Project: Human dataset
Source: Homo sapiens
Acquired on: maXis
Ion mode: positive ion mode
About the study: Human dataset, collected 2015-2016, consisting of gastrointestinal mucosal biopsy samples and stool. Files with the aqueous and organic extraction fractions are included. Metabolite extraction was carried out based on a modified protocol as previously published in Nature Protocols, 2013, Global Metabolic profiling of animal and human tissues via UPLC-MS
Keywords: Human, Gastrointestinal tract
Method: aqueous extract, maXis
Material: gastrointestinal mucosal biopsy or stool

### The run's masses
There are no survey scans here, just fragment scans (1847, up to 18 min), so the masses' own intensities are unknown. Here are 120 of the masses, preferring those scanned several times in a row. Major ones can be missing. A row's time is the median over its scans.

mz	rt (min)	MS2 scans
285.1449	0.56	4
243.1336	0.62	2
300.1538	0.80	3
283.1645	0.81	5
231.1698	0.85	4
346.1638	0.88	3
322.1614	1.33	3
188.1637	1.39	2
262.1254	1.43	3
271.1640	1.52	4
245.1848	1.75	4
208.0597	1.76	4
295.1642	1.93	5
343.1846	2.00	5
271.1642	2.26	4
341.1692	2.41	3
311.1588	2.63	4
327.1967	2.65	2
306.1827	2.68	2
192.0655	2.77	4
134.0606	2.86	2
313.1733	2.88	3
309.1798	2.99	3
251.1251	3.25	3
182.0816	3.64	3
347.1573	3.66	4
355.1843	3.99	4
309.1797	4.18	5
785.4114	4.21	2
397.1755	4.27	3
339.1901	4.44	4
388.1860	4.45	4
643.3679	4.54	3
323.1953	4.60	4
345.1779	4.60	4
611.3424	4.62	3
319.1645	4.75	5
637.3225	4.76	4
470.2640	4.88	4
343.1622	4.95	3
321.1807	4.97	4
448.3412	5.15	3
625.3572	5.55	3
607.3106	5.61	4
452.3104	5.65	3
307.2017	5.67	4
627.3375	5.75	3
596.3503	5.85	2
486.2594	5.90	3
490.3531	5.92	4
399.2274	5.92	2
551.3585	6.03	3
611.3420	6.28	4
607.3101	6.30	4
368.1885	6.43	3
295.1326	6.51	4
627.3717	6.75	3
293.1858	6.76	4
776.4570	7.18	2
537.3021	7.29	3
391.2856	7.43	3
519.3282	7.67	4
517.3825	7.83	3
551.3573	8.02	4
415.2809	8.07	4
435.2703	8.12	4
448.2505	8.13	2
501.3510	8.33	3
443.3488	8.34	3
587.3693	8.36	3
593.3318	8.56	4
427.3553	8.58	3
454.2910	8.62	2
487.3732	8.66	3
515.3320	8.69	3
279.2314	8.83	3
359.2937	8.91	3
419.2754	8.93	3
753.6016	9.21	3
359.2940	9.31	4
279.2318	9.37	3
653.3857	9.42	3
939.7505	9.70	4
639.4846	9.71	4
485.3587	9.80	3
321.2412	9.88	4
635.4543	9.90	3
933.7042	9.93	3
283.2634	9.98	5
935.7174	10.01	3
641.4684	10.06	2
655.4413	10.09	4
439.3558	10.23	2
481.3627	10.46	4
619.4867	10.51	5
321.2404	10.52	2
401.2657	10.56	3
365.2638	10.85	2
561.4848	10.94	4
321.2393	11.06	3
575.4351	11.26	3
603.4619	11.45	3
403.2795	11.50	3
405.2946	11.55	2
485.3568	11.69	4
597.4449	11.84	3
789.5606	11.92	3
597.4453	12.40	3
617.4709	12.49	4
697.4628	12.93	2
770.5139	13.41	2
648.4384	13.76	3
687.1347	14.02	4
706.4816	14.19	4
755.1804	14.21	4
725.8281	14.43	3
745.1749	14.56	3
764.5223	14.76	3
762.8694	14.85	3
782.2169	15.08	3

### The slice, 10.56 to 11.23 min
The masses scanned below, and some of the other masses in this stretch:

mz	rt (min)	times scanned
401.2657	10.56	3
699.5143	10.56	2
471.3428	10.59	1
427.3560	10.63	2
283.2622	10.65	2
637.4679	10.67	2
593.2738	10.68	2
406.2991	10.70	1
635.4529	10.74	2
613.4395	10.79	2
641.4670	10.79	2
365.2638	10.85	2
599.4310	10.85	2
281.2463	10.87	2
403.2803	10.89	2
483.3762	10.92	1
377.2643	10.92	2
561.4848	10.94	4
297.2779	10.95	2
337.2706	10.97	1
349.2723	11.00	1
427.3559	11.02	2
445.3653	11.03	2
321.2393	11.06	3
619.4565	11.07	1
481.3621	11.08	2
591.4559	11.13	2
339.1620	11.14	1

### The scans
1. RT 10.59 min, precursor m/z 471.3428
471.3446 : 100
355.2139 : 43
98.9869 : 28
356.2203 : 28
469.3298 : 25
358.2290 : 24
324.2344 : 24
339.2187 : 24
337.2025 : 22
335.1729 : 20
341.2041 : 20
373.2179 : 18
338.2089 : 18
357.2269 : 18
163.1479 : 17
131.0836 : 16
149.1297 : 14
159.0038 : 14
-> Ion formula probably C30H47O4+. This spectrum alone may not be enough to confirm it. Some main peaks are unassigned, so the spectrum may be mixed.

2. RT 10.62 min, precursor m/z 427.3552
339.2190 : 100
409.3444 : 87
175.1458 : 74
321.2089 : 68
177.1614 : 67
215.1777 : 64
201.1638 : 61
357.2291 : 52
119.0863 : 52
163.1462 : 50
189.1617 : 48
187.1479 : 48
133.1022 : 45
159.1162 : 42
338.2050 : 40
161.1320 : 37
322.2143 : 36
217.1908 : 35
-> Precursor loses H2O to 409.3444. Fragment formulas: 409.3444 C29H45O+, 201.1638 C15H21+, 187.1479 C14H19+, 119.0863 C9H11+. Ion formula probably C29H47O2+. Some main peaks are unassigned, so the spectrum may be mixed.

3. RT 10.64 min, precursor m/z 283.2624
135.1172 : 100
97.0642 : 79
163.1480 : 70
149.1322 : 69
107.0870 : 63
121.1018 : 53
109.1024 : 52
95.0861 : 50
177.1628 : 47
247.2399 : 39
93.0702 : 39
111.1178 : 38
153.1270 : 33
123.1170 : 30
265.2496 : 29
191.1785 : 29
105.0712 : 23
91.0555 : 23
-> C18H35O2+; most likely C18H34O2 as [M+H]+. No structure assigned.

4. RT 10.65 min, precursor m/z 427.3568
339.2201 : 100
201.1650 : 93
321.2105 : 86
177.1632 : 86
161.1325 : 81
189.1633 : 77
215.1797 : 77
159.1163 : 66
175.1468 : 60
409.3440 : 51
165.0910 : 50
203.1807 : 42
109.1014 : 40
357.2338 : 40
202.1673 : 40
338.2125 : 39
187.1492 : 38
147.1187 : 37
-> Ion formula C29H47O2+; adduct and structure open.

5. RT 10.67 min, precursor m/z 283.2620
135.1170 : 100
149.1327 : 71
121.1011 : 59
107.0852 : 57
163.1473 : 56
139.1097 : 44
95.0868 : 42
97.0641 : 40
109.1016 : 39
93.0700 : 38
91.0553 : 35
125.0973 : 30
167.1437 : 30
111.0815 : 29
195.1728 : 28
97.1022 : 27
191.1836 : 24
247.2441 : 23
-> Peaks explained: 149.1327 C11H17+, 135.1170 C10H15+. C18H35O2+; most likely C18H34O2 as [M+H]+. No structure assigned.

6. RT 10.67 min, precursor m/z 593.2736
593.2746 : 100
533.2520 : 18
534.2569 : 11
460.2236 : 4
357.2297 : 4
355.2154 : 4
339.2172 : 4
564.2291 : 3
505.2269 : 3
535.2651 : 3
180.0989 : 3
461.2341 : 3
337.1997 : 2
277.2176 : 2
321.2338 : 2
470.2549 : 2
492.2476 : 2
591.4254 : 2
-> Precursor loses C2H4O2 to 533.2520, C5H8O4 to 461.2341.

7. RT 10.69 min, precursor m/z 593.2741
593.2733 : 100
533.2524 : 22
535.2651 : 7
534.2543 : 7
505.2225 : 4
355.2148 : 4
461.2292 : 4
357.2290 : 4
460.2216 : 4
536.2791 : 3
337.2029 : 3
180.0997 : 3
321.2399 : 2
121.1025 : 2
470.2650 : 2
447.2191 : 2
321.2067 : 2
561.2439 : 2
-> Precursor loses C2H4O2 to 533.2524. By mass alone: 121.1025 C9H13+.

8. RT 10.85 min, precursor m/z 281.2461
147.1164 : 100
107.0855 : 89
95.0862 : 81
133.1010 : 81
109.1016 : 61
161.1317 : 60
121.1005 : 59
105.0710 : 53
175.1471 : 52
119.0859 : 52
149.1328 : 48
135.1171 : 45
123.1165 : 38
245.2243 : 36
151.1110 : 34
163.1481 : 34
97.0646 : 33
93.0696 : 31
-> Fragment formulas: 147.1164 C11H15+, 107.0855 C8H11+, 95.0862 C7H11+. Ion formula C18H33O2+; adduct and structure open. Likely class: Fatty Acyls.

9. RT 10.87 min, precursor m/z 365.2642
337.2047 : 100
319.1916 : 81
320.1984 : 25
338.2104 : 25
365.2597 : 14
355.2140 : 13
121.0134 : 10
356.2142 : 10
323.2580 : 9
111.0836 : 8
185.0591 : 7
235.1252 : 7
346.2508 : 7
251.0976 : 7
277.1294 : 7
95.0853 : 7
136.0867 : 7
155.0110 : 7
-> Ion formula probably C20H38NaO4+. This ion alone may not settle the call. Some main peaks are unassigned, so the spectrum may be mixed.

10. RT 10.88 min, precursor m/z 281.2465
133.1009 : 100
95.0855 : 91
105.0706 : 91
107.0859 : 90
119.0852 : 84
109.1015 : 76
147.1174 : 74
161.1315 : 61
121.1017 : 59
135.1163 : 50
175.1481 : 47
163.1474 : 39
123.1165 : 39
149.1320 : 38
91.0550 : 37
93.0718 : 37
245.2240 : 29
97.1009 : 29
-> Ion formula probably C18H33O2+.

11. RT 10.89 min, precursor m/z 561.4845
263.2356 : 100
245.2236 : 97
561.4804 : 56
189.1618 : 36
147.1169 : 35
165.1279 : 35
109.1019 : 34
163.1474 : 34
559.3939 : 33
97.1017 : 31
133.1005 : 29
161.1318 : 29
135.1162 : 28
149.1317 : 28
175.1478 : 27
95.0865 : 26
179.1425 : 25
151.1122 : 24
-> By mass alone: 147.1169 C11H15+, 109.1019 C8H13+, 97.1017 C7H13+, 95.0865 C7H11+. Formula candidates: C34H66NaO4+ 0.13.

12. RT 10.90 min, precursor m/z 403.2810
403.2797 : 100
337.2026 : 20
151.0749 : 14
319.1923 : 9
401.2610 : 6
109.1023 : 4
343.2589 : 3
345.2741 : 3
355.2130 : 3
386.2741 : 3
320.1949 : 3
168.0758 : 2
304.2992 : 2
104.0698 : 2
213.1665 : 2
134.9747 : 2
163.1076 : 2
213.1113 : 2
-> By mass alone: 109.1023 C8H13+, 104.0698 C4H10NO2+.

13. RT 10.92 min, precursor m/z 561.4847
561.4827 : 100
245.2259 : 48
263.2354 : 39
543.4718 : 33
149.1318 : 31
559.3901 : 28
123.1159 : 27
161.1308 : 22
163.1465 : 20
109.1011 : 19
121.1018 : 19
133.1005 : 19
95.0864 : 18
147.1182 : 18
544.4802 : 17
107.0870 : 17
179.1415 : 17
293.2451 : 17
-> By mass alone: 121.1018 C9H13+, 109.1011 C8H13+, 95.0864 C7H11+. Formula candidates: C34H66NaO4+ 0.19.

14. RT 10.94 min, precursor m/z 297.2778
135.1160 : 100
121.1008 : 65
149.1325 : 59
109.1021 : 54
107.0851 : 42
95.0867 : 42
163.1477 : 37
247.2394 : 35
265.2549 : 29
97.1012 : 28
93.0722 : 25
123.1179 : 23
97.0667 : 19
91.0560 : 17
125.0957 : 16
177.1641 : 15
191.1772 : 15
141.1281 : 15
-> Assigned product ions: 149.1325 C11H17+, 135.1160 C10H15+, 121.1008 C9H13+. Likely the lipid FA 18:1 methyl ester (C19H36O2, [M+H]+).

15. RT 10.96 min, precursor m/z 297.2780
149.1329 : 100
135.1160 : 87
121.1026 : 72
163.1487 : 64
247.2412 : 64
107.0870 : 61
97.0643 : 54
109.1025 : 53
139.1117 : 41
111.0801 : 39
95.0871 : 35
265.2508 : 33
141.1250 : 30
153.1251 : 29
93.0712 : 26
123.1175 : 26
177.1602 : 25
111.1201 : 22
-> Assigned product ions: 247.2412 C18H31+, 163.1487 C12H19+, 149.1329 C11H17+, 135.1160 C10H15+, 109.1025 C8H13+, 97.0643 C6H9O+. Likely the lipid FA 18:1 methyl ester (C19H36O2, [M+H]+).

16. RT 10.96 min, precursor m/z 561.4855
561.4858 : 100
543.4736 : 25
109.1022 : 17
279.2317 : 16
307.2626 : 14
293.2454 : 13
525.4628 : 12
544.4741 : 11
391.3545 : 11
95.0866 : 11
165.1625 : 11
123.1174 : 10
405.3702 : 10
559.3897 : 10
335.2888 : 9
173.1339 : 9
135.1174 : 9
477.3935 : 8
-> Ion formula C36H65O4+; adduct and structure open.

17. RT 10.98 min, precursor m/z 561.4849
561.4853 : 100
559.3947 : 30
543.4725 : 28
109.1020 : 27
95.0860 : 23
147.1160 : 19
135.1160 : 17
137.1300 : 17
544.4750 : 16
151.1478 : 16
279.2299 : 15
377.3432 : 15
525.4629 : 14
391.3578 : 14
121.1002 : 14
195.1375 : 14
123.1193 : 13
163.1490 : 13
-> Precursor loses 2 H2O to 525.4629. Assigned ions: 279.2299 C18H31O2+, 151.1478 C11H19+, 147.1160 C11H15+, 135.1160 C10H15+, 109.1020 C8H13+, 95.0860 C7H11+. Ion formula probably C36H65O4+.

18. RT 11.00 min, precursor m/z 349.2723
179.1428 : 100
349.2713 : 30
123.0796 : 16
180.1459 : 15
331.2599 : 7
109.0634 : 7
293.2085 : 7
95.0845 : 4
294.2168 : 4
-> C22H37O3+; most likely C22H36O3 as [M+H]+. No structure assigned. This scan alone may not settle the call.

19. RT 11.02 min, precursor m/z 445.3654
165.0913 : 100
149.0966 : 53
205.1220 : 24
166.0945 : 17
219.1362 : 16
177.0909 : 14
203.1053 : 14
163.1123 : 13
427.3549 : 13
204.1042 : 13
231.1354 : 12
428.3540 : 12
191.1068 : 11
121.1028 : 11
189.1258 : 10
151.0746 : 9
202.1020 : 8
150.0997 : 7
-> Ion formula C29H49O3+; adduct and structure open.

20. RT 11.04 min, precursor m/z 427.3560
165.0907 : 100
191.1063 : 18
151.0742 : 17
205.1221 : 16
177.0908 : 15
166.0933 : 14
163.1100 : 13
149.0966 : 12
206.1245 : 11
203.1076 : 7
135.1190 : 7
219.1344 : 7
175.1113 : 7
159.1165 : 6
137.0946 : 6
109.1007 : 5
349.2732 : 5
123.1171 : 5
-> C29H47O2+; most likely C29H46O2 as [M+H]+. No structure assigned.

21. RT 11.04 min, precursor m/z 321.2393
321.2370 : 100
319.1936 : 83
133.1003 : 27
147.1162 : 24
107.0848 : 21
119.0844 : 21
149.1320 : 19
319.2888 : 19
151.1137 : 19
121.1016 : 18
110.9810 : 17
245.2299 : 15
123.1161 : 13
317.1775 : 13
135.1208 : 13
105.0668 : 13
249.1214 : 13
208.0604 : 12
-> By mass alone: 121.1016 C9H13+.

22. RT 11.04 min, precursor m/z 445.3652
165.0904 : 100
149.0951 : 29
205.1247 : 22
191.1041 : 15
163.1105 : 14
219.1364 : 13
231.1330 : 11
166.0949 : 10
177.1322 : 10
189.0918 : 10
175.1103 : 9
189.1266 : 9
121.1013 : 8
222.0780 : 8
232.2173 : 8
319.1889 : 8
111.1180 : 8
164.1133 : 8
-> Ion formula C29H49O3+; adduct and structure open. Likely class: Prenol lipids.

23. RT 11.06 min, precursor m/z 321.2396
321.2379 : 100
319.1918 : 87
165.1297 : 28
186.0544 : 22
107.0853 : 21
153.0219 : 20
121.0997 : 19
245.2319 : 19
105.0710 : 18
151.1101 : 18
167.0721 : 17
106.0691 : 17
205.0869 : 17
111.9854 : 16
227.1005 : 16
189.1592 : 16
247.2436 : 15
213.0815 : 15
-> By mass alone: 107.0853 C8H11+, 105.0710 C8H9+.

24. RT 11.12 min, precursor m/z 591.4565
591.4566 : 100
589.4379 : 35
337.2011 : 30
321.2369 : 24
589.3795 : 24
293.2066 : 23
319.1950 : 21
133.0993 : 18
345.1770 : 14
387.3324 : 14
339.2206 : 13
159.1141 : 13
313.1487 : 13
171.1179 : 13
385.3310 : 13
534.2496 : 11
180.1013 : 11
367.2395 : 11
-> By mass alone: 171.1179 C13H15+.

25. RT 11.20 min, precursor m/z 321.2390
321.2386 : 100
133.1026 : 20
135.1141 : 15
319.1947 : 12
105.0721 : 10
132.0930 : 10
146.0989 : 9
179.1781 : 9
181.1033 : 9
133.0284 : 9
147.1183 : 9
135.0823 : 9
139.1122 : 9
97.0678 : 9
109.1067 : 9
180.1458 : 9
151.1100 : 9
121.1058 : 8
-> Ion formula probably C18H34NaO3+. This ion alone may not settle the call.

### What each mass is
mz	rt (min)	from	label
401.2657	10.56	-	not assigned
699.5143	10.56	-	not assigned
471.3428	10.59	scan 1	tentatively C30H47O4+ (the spectrum may be mixed)
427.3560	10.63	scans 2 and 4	tentatively C29H47O2+ (the spectrum may be mixed)
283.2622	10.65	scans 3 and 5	probably C18H34O2 [M+H]+
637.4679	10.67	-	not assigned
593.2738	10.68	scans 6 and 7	not assigned
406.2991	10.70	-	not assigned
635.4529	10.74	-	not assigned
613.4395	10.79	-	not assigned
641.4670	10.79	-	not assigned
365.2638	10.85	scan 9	tentatively C20H38NaO4+ (the spectrum may be mixed)
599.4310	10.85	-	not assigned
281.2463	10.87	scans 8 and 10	C18H33O2+
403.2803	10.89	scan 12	not assigned
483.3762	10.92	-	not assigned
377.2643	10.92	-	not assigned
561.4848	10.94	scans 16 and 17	C36H65O4+
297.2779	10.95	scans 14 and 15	likely FA 18:1 methyl ester, C19H36O2 [M+H]+
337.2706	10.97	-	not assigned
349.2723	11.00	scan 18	probably C22H36O3 [M+H]+
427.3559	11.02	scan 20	probably C29H46O2 [M+H]+
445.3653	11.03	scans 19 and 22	C29H49O3+
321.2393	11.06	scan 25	tentatively C18H34NaO3+
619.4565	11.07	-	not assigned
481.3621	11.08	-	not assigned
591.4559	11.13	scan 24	not assigned
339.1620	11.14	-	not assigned